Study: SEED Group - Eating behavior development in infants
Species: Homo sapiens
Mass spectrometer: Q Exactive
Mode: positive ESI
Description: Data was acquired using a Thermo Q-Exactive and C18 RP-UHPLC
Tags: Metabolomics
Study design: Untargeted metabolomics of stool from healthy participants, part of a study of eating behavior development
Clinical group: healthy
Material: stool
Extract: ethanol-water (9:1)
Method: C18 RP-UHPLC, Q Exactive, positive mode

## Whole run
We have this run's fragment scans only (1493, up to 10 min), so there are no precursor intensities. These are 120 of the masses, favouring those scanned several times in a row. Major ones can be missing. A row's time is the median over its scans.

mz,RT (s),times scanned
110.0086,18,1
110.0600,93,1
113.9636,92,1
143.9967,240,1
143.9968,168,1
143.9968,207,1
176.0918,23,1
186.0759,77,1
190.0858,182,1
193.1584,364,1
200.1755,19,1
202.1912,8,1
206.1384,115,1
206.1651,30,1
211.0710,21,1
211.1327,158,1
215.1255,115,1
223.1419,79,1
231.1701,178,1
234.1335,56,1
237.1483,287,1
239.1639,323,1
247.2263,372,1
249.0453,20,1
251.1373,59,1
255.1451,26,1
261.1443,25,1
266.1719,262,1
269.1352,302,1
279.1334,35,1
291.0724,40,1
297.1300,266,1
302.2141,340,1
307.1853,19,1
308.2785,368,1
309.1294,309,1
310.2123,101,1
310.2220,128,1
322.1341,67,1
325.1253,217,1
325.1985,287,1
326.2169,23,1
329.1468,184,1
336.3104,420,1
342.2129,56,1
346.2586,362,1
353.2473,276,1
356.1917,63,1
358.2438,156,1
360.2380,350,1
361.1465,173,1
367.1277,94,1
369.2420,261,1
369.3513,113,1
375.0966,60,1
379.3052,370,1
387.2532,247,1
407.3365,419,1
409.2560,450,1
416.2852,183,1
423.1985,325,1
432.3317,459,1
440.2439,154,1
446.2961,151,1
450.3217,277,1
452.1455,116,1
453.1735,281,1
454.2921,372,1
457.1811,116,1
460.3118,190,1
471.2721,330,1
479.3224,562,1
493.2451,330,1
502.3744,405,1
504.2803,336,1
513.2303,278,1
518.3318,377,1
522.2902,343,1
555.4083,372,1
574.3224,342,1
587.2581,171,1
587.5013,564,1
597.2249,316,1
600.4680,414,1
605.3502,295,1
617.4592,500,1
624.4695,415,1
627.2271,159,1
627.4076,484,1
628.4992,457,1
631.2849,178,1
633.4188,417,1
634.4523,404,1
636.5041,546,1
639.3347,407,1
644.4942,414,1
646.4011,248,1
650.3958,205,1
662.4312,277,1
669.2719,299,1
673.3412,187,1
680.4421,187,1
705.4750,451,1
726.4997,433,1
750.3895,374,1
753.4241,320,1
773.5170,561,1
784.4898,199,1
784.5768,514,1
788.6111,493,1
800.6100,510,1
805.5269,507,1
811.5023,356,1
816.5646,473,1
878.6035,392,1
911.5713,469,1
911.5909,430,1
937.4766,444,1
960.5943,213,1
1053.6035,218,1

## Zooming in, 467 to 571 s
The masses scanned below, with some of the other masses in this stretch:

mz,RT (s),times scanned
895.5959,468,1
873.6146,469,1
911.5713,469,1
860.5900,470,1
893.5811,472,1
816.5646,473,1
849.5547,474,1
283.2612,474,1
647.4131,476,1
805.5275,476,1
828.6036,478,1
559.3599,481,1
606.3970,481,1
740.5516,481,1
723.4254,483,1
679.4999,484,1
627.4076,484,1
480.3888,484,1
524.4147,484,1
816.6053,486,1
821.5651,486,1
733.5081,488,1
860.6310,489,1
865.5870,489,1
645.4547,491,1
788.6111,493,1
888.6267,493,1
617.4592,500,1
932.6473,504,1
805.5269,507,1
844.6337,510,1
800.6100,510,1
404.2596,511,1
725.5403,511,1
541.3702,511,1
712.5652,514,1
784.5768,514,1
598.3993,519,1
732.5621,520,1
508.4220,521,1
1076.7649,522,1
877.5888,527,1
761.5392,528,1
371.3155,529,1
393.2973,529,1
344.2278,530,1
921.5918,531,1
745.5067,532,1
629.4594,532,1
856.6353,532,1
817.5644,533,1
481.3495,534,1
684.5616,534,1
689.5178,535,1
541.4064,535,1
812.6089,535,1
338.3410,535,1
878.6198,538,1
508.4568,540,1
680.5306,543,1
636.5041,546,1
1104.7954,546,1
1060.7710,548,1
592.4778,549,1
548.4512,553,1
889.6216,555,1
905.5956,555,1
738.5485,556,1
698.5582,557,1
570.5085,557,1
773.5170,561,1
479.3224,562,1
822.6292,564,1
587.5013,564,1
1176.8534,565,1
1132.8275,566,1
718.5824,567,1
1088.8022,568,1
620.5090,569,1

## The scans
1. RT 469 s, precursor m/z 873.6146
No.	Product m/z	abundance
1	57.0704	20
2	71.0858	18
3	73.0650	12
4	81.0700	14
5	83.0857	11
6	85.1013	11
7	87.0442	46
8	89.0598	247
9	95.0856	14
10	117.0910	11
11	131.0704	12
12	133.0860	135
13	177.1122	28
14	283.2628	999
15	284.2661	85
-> Tentatively CCCCCCCCCCCCCCCC(=O)OCCOCCOCCOCCOCCOCCOCCOCCOCCOCCOCCOCCOCCOCCO or a related isomer (C44H88O16, [M+H]+).
Peak formulas, by exact mass:
  87.0442 = C4H7O2+
  89.0598 = C4H9O2+
  283.2628 = C18H35O2+

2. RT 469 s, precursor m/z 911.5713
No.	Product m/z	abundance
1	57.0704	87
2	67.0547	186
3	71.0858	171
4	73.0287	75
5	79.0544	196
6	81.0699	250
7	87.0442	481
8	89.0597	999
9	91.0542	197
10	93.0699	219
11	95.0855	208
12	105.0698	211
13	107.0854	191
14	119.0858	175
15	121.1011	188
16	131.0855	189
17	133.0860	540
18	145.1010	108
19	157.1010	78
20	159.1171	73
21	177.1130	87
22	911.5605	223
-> Appears at about the same time as scan 1, and the two masses fit one molecule, C44H88O16, as [M+H]+ there and [M+K]+ here. Tentatively CCCCCCCCCCCCCCCC(=O)OCCOCCOCCOCCOCCOCCOCCOCCOCCOCCOCCOCCOCCOCCO or a related isomer (C44H88O16, [M+K]+). Another ion of the same compound would help confirm this.
Peak formulas, by exact mass:
  57.0704 = C4H9+
  67.0547 = C5H7+
  71.0858 = C5H11+
  73.0287 = C3H5O2+
  79.0544 = C6H7+
  81.0699 = C6H9+
  87.0442 = C4H7O2+
  89.0597 = C4H9O2+
  91.0542 = C7H7+
  93.0699 = C7H9+
  95.0855 = C7H11+
  105.0698 = C8H9+
  107.0854 = C8H11+
  119.0858 = C9H11+
  121.1011 = C9H13+
  131.0855 = C10H11+
  145.1010 = C11H13+
  157.1010 = C12H13+
  159.1171 = C12H15+
  177.1130 = C8H17O4+
  911.5605 = C44H88KO16+ (precursor)

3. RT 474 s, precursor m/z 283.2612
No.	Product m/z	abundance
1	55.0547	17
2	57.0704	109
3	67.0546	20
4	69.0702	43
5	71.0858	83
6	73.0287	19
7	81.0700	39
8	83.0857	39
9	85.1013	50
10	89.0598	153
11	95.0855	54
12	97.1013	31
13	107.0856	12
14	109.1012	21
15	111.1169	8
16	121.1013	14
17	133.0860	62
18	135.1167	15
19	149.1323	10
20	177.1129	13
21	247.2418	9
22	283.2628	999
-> By mass alone: 109.1012 C8H13+, 95.0855 C7H11+, 83.0857 C6H11+, 81.0700 C6H9+, 73.0287 C3H5O2+, 71.0858 C5H11+, 69.0702 C5H9+, 67.0546 C5H7+, 57.0704 C4H9+, 55.0547 C4H7+. No confident formula. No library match.

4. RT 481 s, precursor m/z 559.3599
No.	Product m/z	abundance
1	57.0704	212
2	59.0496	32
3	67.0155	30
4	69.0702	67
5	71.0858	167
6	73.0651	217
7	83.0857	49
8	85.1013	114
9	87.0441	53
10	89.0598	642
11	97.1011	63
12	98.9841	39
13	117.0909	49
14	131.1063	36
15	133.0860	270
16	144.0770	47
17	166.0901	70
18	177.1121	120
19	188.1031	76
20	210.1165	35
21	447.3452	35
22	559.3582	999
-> By mass alone: 144.0770 C5H10N3O2+, 131.1063 C7H15O2+, 117.0909 C6H13O2+, 97.1011 C7H13+, 89.0598 C4H9O2+, 87.0441 C4H7O2+, 85.1013 C6H13+, 83.0857 C6H11+, 73.0651 C4H9O+, 71.0858 C5H11+, 69.0702 C5H9+, 57.0704 C4H9+. Commonly read as 89.0598 (polyethylene glycol unit), though other structures fit. No confident formula. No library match.

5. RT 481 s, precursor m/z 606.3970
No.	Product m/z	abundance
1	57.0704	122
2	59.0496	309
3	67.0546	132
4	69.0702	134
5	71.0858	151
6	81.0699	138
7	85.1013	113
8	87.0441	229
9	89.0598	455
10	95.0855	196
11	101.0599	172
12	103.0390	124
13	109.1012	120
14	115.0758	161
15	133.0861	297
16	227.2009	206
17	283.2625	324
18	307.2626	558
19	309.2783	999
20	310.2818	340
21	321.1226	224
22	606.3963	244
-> By mass alone: 115.0758 C6H11O2+, 109.1012 C8H13+, 103.0390 C4H7O3+, 101.0599 C5H9O2+, 95.0855 C7H11+, 89.0598 C4H9O2+, 87.0441 C4H7O2+, 85.1013 C6H13+, 81.0699 C6H9+, 71.0858 C5H11+, 69.0702 C5H9+, 67.0546 C5H7+, 59.0496 C3H7O+, 57.0704 C4H9+. Commonly read as 89.0598 (polyethylene glycol unit), though other structures fit. No confident formula. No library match.

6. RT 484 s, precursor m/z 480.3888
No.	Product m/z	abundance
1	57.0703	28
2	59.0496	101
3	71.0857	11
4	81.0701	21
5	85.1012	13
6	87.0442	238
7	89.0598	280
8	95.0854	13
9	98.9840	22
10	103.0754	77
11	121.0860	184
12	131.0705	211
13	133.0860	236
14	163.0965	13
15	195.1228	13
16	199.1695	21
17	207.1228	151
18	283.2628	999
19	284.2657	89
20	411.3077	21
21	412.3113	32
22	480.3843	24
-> By mass alone: 131.0705 C6H11O3+, 121.0860 C5H13O3+, 103.0754 C5H11O2+, 89.0598 C4H9O2+, 87.0442 C4H7O2+, 59.0496 C3H7O+. Commonly read as 89.0598 (polyethylene glycol unit), though other structures fit. Tentative formulas, best first: C25H54NO7+, score 0.21. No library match.

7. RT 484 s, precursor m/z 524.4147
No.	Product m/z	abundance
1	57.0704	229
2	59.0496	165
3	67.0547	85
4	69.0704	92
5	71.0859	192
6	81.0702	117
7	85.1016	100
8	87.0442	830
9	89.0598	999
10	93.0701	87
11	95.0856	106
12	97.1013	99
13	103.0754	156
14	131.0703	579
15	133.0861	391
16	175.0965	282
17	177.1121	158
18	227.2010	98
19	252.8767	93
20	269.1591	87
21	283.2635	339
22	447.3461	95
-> Ion C27H58NO8+, likely [M+NH4]+ of C27H54O8; structure open.
Peak formulas, by exact mass:
  57.0704 = C4H9+
  59.0496 = C3H7O+
  67.0547 = C5H7+
  69.0704 = C5H9+
  71.0859 = C5H11+
  81.0702 = C6H9+
  85.1016 = C6H13+
  87.0442 = C4H7O2+
  93.0701 = C7H9+
  95.0856 = C7H11+
  97.1013 = C7H13+
  103.0754 = C5H11O2+
  131.0703 = C6H11O3+
  175.0965 = C8H15O4+
  227.2010 = C14H27O2+
  269.1591 = C11H25O7+
  283.2635 = C18H35O2+

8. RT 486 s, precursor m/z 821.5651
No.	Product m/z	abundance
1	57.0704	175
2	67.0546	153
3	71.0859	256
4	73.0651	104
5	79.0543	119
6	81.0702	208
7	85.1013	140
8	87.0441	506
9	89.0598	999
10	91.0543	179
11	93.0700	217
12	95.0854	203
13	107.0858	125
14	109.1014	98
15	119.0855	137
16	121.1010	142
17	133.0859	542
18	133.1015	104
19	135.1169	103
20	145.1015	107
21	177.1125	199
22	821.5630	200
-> By mass alone: 145.1015 C11H13+, 135.1169 C10H15+, 121.1010 C9H13+, 119.0855 C9H11+, 109.1014 C8H13+, 107.0858 C8H11+, 95.0854 C7H11+, 93.0700 C7H9+, 91.0543 C7H7+, 89.0598 C4H9O2+, 87.0441 C4H7O2+, 85.1013 C6H13+, 81.0702 C6H9+, 79.0543 C6H7+, 73.0651 C4H9O+, 71.0859 C5H11+, 67.0546 C5H7+, 57.0704 C4H9+. Commonly read as 91.0543 (benzyl or tropylium), 89.0598 (polyethylene glycol unit), though other structures fit. No confident formula. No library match.

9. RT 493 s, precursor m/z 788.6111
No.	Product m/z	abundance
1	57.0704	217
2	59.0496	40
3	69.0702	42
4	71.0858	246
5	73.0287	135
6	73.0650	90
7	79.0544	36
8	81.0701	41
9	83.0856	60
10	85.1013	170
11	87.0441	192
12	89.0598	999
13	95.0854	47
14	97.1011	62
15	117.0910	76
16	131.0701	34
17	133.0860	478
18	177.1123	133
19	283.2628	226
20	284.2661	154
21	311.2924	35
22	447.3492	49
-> Ion C40H86NO13+, likely [M+NH4]+ of C40H82O13; structure open. Class: Organooxygen compounds.
Peak formulas, by exact mass:
  57.0704 = C4H9+
  69.0702 = C5H9+
  71.0858 = C5H11+
  73.0287 = C3H5O2+
  73.0650 = C4H9O+
  81.0701 = C6H9+
  83.0856 = C6H11+
  85.1013 = C6H13+
  87.0441 = C4H7O2+
  89.0598 = C4H9O2+
  95.0854 = C7H11+
  97.1011 = C7H13+
  117.0910 = C6H13O2+
  177.1123 = C8H17O4+
  283.2628 = C18H35O2+

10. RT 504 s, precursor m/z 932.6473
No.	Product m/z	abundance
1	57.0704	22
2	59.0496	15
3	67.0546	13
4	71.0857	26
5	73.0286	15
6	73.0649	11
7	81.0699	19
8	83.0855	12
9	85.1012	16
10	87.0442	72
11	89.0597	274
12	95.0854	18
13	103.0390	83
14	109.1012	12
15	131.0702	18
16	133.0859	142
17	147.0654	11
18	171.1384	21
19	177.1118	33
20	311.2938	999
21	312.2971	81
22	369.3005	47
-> Ion C46H94NO17+, likely [M+NH4]+ of C46H90O17; structure open. Class: Carboxylic acids and derivatives.
Possible structures for C46H90O17 [M+NH4]+ (probability):
  CCCCCCCCCCCCCCCCCC(=O)OCCOCCOCCOCCOCCOCCOCCOCCOCCOCCOCCOCCOCCOCC(=O)O (in silico): 19%
  something else: 81%
Peak formulas, by exact mass:
  87.0442 = C4H7O2+
  89.0597 = C4H9O2+
  103.0390 = C4H7O3+
  311.2938 = C20H39O2+
  369.3005 = C22H41O4+

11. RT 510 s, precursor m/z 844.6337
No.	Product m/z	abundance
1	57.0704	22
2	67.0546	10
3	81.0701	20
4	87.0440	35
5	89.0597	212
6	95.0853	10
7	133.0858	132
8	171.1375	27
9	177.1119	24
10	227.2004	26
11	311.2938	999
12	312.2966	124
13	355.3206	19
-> By mass alone: 89.0597 C4H9O2+. Commonly read as 89.0597 (polyethylene glycol unit), though other structures fit. No confident formula. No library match.

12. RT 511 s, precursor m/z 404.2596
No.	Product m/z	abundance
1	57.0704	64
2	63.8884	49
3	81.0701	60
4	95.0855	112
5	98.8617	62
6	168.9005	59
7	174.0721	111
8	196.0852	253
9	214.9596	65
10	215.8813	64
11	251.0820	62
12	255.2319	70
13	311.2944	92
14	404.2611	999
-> By mass alone: 95.0855 C7H11+, 81.0701 C6H9+, 57.0704 C4H9+. No confident formula. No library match.

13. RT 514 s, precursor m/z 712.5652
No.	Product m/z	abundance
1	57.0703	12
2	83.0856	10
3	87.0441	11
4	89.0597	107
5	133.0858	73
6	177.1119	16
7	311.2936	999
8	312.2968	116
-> By mass alone: 89.0597 C4H9O2+. Tentative formulas, best first: C48H74NO3+, score 0.52. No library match.

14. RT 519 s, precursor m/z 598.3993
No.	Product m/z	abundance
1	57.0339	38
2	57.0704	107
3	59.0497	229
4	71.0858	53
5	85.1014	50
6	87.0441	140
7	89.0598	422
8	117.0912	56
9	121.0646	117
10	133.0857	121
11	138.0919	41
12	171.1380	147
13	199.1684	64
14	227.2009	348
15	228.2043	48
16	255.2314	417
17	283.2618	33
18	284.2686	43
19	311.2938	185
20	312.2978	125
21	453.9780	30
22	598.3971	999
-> By mass alone: 171.1380 C10H19O2+, 138.0919 C8H12NO+, 121.0646 C8H9O+, 117.0912 C6H13O2+, 89.0598 C4H9O2+, 87.0441 C4H7O2+, 85.1014 C6H13+, 71.0858 C5H11+, 59.0497 C3H7O+, 57.0704 C4H9+, 57.0339 C3H5O+. Commonly read as 89.0598 (polyethylene glycol unit), though other structures fit. No confident formula. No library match.

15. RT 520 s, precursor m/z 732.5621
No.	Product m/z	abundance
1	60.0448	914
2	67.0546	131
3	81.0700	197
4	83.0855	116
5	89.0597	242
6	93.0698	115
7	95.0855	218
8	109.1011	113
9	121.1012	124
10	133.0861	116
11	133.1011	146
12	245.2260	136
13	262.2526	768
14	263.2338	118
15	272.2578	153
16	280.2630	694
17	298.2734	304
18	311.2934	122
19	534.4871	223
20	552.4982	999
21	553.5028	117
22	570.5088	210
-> Ion C40H78NO10+, likely [M+H]+ of C40H77NO10; structure open. Class: Sphingolipids.
Peak formulas, by exact mass:
  60.0448 = C2H6NO+
  67.0546 = C5H7+
  81.0700 = C6H9+
  83.0855 = C6H11+
  93.0698 = C7H9+
  95.0855 = C7H11+
  109.1011 = C8H13+
  121.1012 = C9H13+
  245.2260 = C18H29+
  262.2526 = C18H32N+
  272.2578 = C16H34NO2+
  280.2630 = C18H34NO+
  298.2734 = C18H36NO2+
  311.2934 = C20H39O2+
  534.4871 = C34H64NO3+ loss of C6H14O7
  552.4982 = C34H66NO4+ loss of C6H12O6
  570.5088 = C34H68NO5+ loss of C6H10O5

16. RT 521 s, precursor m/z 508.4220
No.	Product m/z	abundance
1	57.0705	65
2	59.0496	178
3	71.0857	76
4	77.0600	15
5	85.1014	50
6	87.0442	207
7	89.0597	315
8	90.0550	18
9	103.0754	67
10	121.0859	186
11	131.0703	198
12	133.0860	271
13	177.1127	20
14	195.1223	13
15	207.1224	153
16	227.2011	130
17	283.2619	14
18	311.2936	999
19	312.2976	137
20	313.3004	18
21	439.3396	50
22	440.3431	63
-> Ion C27H58NO7+, likely [M+NH4]+ of C27H54O7; structure open.
Peak formulas, by exact mass:
  57.0705 = C4H9+
  59.0496 = C3H7O+
  71.0857 = C5H11+
  85.1014 = C6H13+
  87.0442 = C4H7O2+
  103.0754 = C5H11O2+
  121.0859 = C5H13O3+
  131.0703 = C6H11O3+
  207.1224 = C9H19O5+
  227.2011 = C14H27O2+

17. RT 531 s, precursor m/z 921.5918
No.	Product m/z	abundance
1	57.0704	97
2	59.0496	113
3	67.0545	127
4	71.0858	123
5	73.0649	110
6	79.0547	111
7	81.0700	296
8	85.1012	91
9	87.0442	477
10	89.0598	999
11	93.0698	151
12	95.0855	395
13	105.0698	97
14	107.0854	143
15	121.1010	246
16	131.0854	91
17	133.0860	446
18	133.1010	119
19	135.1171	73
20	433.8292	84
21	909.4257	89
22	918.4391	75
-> Ion C46H90KO15+, likely [M+K]+ of C46H90O15; structure open. Another ion of the same compound would help confirm this.
Peak formulas, by exact mass:
  57.0704 = C4H9+
  59.0496 = C3H7O+
  67.0545 = C5H7+
  71.0858 = C5H11+
  73.0649 = C4H9O+
  79.0547 = C6H7+
  81.0700 = C6H9+
  85.1012 = C6H13+
  87.0442 = C4H7O2+
  89.0598 = C4H9O2+
  93.0698 = C7H9+
  95.0855 = C7H11+
  105.0698 = C8H9+
  107.0854 = C8H11+
  121.1010 = C9H13+
  131.0854 = C10H11+
  135.1171 = C10H15+

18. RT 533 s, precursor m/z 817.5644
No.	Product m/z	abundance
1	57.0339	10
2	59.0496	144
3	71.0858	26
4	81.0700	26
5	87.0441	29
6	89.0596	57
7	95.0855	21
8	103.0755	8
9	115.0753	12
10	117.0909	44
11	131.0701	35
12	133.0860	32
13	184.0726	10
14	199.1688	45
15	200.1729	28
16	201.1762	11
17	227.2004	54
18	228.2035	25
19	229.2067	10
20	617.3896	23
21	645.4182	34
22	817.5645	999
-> Tentatively CCCCCCCCCCCC(=O)OCCOCCOCCOCCOCCOCCOCCOCCOCCOCCOC(=O)CCCCCCCCC or a related isomer (C42H82O13, [M+Na]+).
Peak formulas, by exact mass:
  57.0339 = C3H5O+
  59.0496 = C3H7O+
  71.0858 = C5H11+
  81.0700 = C6H9+
  87.0441 = C4H7O2+
  89.0596 = C4H9O2+
  95.0855 = C7H11+
  103.0755 = C5H11O2+
  115.0753 = C6H11O2+
  117.0909 = C6H13O2+
  131.0701 = C6H11O3+
  199.1688 = C12H23O2+
  227.2004 = C14H27O2+
  645.4182 = C32H62NaO11+ loss of C10H20O2
  817.5645 = C42H82NaO13+ (precursor)

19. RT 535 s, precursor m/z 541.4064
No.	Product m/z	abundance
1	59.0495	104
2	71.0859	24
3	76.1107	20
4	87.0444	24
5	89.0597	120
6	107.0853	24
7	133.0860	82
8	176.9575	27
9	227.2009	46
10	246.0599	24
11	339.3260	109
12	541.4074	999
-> By mass alone: 107.0853 C8H11+, 89.0597 C4H9O2+, 87.0444 C4H7O2+, 71.0859 C5H11+, 59.0495 C3H7O+. Commonly read as 89.0597 (polyethylene glycol unit), though other structures fit. Tentative formulas, best first: C29H58NaO7+, score 0.42. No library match.

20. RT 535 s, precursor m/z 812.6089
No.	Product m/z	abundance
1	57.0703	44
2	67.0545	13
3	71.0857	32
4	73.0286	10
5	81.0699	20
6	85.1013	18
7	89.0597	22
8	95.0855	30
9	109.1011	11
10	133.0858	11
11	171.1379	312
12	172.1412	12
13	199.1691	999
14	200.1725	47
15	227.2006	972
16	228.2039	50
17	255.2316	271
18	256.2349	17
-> Elutes with scan 18, and together they fit one molecule, C42H82O13, as [M+Na]+ there and [M+NH4]+ here. That would make the ion C42H86NO13+.
Possible structures for C42H82O13 [M+NH4]+ (probability):
  CCCCCCCCCCCC(=O)OCCOCCOCCOCCOCCOCCOCCOCCOCCOCCOC(=O)CCCCCCCCC: 32%
  CCCCCCCCCCCCCC(=O)OCCOCCOCCOCCOCCOCCOCCOCCOCCOCCOC(=O)CCCCCCC (in silico): 9%
  something else: 59%
Peak formulas, by exact mass:
  57.0703 = C4H9+
  171.1379 = C10H19O2+
  199.1691 = C12H23O2+
  227.2006 = C14H27O2+
  255.2316 = C16H31O2+

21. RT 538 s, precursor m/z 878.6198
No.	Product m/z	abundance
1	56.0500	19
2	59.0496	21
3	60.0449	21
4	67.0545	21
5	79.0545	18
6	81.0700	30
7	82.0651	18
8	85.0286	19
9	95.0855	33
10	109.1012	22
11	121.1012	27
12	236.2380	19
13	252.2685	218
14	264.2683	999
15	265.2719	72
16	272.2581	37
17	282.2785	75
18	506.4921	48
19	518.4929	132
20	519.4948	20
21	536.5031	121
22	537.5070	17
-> A weak lead: Hex2Cer 34:1;O3, C46H87NO14, [M+H]+.
Peak formulas, by exact mass:
  252.2685 = C17H34N+
  264.2683 = C18H34N+
  282.2785 = C18H36NO+
  506.4921 = C33H64NO2+
  518.4929 = C34H64NO2+
  536.5031 = C34H66NO3+

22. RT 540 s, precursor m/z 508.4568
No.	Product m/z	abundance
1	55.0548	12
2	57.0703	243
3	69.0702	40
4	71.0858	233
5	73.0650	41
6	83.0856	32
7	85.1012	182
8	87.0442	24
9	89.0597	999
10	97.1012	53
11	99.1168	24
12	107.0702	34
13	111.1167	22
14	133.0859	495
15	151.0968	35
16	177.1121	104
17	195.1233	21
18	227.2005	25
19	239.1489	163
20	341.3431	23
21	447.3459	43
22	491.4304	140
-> Ion C28H62NO6+, likely [M+NH4]+ of C28H58O6; structure open. Class: Organooxygen compounds.
Possible structures for C28H58O6 [M+NH4]+ (probability):
  2-[2-[2-[2-(2-octadecoxyethoxy)ethoxy]ethoxy]ethoxy]ethanol, CCCCCCCCCCCCCCCCCCOCCOCCOCCOCCOCCO: 49%
  something else: 51%
Peak formulas, by exact mass:
  57.0703 = C4H9+
  71.0858 = C5H11+
  73.0650 = C4H9O+
  85.1012 = C6H13+
  97.1012 = C7H13+
  239.1489 = C10H23O6+
  491.4304 = C28H59O6+ loss of NH3

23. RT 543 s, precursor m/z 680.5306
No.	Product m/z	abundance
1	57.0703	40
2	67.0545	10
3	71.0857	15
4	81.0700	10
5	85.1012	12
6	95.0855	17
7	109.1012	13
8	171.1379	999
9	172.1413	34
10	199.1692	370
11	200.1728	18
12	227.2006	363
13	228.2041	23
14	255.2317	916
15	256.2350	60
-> Ion C36H74NO10+, likely [M+NH4]+ of C36H70O10; structure open.
Possible structures for C36H70O10 [M+NH4]+ (probability):
  CCCCCCCCCCCCCC(=O)OCCOCCOCCOCCOCCOCCOCCOC(=O)CCCCCCC (in silico): 20%
  something else: 80%
Peak formulas, by exact mass:
  57.0703 = C4H9+
  171.1379 = C10H19O2+
  199.1692 = C12H23O2+
  227.2006 = C14H27O2+
  255.2317 = C16H31O2+

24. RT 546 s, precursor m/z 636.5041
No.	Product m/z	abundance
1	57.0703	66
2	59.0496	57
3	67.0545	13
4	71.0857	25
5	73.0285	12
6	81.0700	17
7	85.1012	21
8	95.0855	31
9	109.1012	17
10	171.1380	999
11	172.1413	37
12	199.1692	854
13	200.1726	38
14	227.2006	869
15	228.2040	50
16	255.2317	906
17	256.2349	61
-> Ion C34H70NO9+, likely [M+NH4]+ of C34H66O9; structure open.
Possible structures for C34H66O9 [M+NH4]+ (probability):
  CCCCCCCCCCCCCC(=O)OCCOCCOCCOCCOCCOCCOC(=O)CCCCCCC (in silico): 20%
  CCCCCCCCCCCC(=O)OCCOCCOCCOCCOCCOCCOC(=O)CCCCCCCCC: 3%
  something else: 77%
Peak formulas, by exact mass:
  57.0703 = C4H9+
  59.0496 = C3H7O+
  171.1380 = C10H19O2+
  199.1692 = C12H23O2+
  227.2006 = C14H27O2+
  255.2317 = C16H31O2+

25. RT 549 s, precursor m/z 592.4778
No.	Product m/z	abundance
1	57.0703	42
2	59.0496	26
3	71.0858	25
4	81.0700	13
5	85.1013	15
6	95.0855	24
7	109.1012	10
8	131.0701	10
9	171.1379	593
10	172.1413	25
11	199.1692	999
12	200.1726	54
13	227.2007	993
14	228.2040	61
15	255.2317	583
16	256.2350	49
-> Ion C32H66NO8+, likely [M+NH4]+ of C32H62O8; structure open. Class: Glycerolipids.
Possible structures for C32H62O8 [M+NH4]+ (probability):
  CCCCCCCCCCCCCC(=O)OCCOCCOCCOCCOCCOC(=O)CCCCCCC (in silico): 20%
  CCCCCCCCCCCC(=O)OCCOCCOCCOCCOCCOC(=O)CCCCCCCCC: 4%
  something else: 76%
Peak formulas, by exact mass:
  57.0703 = C4H9+
  171.1379 = C10H19O2+
  199.1692 = C12H23O2+
  227.2007 = C14H27O2+
  255.2317 = C16H31O2+

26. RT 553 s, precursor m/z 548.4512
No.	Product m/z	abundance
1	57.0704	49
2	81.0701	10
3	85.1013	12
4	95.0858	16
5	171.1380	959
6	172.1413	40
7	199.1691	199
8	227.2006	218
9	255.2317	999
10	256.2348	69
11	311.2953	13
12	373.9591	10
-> The ion is C30H62NO7+. Class: Fatty Acyls.
Peak formulas, by exact mass:
  57.0704 = C4H9+
  171.1380 = C10H19O2+
  199.1691 = C12H23O2+
  227.2006 = C14H27O2+
  255.2317 = C16H31O2+

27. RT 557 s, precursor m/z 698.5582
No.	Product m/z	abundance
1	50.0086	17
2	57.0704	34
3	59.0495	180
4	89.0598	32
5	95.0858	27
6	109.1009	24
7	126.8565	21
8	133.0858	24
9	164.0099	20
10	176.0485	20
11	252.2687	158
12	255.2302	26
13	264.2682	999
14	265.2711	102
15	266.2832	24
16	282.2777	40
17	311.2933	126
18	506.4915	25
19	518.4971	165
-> Fragments are those of a hexosylceramide. Mass fits HexCer 18:1;O2/16:1, C40H75NO8, as [M+H]+. Double-bond positions are not determined.
Peak formulas, by exact mass:
  59.0495 = C3H7O+
  252.2687 = C17H34N+
  264.2682 = C18H34N+
  311.2933 = C20H39O2+

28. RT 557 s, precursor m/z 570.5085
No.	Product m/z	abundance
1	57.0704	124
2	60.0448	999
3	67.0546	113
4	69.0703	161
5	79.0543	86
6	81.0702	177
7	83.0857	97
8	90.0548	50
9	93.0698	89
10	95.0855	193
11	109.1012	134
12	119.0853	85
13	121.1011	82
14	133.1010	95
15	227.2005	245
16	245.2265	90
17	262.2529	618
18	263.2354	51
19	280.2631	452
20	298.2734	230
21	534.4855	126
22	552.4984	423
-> Ion C34H68NO5+, likely [M+H]+ of C34H67NO5; structure open.
Peak formulas, by exact mass:
  57.0704 = C4H9+
  60.0448 = C2H6NO+
  67.0546 = C5H7+
  69.0703 = C5H9+
  79.0543 = C6H7+
  81.0702 = C6H9+
  83.0857 = C6H11+
  90.0548 = C3H8NO2+
  93.0698 = C7H9+
  95.0855 = C7H11+
  109.1012 = C8H13+
  119.0853 = C9H11+
  121.1011 = C9H13+
  227.2005 = C14H27O2+
  245.2265 = C18H29+
  262.2529 = C18H32N+
  280.2631 = C18H34NO+
  298.2734 = C18H36NO2+
  552.4984 = C34H66NO4+ loss of H2O

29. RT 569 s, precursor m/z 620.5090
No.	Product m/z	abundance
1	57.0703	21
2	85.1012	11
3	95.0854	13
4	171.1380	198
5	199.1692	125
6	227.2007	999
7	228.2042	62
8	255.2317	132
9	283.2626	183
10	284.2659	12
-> The ion is C34H70NO8+. Class: Fatty Acyls.
Peak formulas, by exact mass:
  171.1380 = C10H19O2+
  199.1692 = C12H23O2+
  227.2007 = C14H27O2+
  255.2317 = C16H31O2+
  283.2626 = C18H35O2+

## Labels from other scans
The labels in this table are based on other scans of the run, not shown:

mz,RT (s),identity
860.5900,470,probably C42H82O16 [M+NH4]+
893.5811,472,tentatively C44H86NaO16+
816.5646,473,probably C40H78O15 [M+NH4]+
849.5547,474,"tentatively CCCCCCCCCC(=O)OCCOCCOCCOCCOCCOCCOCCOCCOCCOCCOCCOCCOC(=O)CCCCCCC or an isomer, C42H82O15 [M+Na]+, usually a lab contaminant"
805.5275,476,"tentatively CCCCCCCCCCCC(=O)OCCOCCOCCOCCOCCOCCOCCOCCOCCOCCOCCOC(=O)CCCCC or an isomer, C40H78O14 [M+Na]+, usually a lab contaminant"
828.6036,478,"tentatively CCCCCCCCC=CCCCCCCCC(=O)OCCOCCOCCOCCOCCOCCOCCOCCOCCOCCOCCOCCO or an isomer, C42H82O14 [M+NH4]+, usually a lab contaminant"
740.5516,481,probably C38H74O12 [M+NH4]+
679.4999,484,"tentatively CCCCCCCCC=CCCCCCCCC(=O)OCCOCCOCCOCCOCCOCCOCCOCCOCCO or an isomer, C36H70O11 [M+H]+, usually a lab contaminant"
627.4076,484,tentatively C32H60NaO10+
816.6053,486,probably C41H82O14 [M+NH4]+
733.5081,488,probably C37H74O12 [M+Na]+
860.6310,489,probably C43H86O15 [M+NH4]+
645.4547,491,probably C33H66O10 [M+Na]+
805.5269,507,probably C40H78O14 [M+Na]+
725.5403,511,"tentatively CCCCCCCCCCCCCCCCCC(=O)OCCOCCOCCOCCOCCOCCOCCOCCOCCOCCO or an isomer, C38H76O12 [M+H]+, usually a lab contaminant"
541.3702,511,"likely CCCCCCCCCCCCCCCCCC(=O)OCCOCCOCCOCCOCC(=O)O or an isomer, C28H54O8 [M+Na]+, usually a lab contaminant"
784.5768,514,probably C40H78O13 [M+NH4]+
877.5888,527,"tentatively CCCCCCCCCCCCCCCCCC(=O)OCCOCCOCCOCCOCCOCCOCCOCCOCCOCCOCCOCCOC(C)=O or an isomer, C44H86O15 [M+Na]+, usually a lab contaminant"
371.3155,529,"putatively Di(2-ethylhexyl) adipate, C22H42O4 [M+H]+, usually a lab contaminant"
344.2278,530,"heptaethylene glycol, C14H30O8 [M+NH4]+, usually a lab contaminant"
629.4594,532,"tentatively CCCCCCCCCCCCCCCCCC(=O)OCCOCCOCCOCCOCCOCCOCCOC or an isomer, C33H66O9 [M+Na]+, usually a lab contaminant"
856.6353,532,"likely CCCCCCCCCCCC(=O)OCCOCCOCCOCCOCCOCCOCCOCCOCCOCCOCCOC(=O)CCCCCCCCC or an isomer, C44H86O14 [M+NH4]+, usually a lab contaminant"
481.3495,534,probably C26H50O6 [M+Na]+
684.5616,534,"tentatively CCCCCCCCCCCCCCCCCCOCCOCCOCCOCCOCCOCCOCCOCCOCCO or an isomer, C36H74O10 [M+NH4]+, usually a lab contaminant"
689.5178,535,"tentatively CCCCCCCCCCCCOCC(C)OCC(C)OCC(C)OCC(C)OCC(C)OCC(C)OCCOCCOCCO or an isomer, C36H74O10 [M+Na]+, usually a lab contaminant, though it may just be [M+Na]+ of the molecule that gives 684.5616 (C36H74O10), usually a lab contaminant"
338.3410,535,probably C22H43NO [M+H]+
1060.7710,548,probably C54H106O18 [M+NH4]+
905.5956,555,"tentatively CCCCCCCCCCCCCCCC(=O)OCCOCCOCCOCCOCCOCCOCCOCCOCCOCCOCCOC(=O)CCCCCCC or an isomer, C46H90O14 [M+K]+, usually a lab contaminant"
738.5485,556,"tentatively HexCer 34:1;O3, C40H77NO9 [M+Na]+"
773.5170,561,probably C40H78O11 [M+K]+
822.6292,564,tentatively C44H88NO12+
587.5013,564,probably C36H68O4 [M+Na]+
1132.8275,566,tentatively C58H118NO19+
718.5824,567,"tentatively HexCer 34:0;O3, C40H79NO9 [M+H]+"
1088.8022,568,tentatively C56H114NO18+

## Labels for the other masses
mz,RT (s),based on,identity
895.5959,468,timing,"probably [M+Na]+ of the molecule that gives 873.6146 (C44H88O16), usually a lab contaminant"
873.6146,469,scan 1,"tentatively CCCCCCCCCCCCCCCC(=O)OCCOCCOCCOCCOCCOCCOCCOCCOCCOCCOCCOCCOCCOCCO or an isomer, C44H88O16 [M+H]+, usually a lab contaminant"
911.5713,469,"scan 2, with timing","probably [M+K]+ of the molecule that gives 873.6146 (C44H88O16), usually a lab contaminant"
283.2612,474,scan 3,unlabelled
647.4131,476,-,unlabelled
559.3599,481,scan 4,unlabelled
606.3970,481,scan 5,unlabelled
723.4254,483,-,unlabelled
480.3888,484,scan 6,unlabelled
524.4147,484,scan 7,probably C27H54O8 [M+NH4]+
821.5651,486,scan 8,unlabelled
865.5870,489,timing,probably [M+Na]+ of the molecule that gives 860.6310 (C43H86O15)
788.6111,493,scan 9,probably C40H82O13 [M+NH4]+
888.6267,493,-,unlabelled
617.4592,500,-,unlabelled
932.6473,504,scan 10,probably C46H90O17 [M+NH4]+
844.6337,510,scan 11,unlabelled
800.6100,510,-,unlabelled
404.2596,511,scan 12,unlabelled
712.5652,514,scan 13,unlabelled
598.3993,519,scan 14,unlabelled
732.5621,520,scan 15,probably C40H77NO10 [M+H]+
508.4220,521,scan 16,probably C27H54O7 [M+NH4]+
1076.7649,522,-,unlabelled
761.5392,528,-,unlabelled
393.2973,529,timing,"probably [M+Na]+ of the molecule that gives 371.3155 (putatively Di(2-ethylhexyl) adipate), usually a lab contaminant"
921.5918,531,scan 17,probably C46H90O15 [M+K]+
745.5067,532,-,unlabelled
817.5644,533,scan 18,"tentatively CCCCCCCCCCCC(=O)OCCOCCOCCOCCOCCOCCOCCOCCOCCOCCOC(=O)CCCCCCCCC or an isomer, C42H82O13 [M+Na]+, usually a lab contaminant"
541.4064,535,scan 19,unlabelled
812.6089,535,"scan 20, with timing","probably [M+NH4]+ of the molecule that gives 817.5644 (C42H82O13), usually a lab contaminant"
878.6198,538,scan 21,"tentatively Hex2Cer 34:1;O3, C46H87NO14 [M+H]+"
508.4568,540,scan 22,"probably C28H58O6 [M+NH4]+, in a PEG-type series, so probably a contaminant"
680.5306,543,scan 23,probably C36H70O10 [M+NH4]+
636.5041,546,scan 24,probably C34H66O9 [M+NH4]+
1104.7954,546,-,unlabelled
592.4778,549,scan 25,probably C32H62O8 [M+NH4]+
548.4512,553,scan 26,C30H62NO7+
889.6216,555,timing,"probably [M+Na]+ of the molecule that gives 905.5956 (C46H90O14), usually a lab contaminant"
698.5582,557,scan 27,"HexCer 18:1;O2/16:1, C40H75NO8 [M+H]+"
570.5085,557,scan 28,probably C34H67NO5 [M+H]+
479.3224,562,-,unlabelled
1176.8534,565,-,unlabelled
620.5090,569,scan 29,C34H70NO8+

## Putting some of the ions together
- At 469 s, 3 masses probably come from one molecule, tentatively CCCCCCCCCCCCCCCC(=O)OCCOCCOCCOCCOCCOCCOCCOCCOCCOCCOCCOCCOCCOCCO or an isomer (C44H88O16), usually a lab contaminant: 873.6146 [M+H]+, 895.5959 [M+Na]+ and 911.5713 [M+K]+.
- At 489 s, 2 masses probably come from one molecule, C43H86O15: 860.6310 [M+NH4]+ and 865.5870 [M+Na]+.
- At 529 s, 2 masses probably come from one molecule, putatively Di(2-ethylhexyl) adipate (C22H42O4), usually a lab contaminant: 371.3155 [M+H]+ and 393.2973 [M+Na]+.
- At 533 s, 2 masses probably come from one molecule, tentatively CCCCCCCCCCCC(=O)OCCOCCOCCOCCOCCOCCOCCOCCOCCOCCOC(=O)CCCCCCCCC or an isomer (C42H82O13), usually a lab contaminant: 817.5644 [M+Na]+ and 812.6089 [M+NH4]+.
- At 555 s, 2 masses probably come from one molecule, tentatively CCCCCCCCCCCCCCCC(=O)OCCOCCOCCOCCOCCOCCOCCOCCOCCOCCOCCOC(=O)CCCCCCC or an isomer (C46H90O14), usually a lab contaminant: 905.5956 [M+K]+ and 889.6216 [M+Na]+.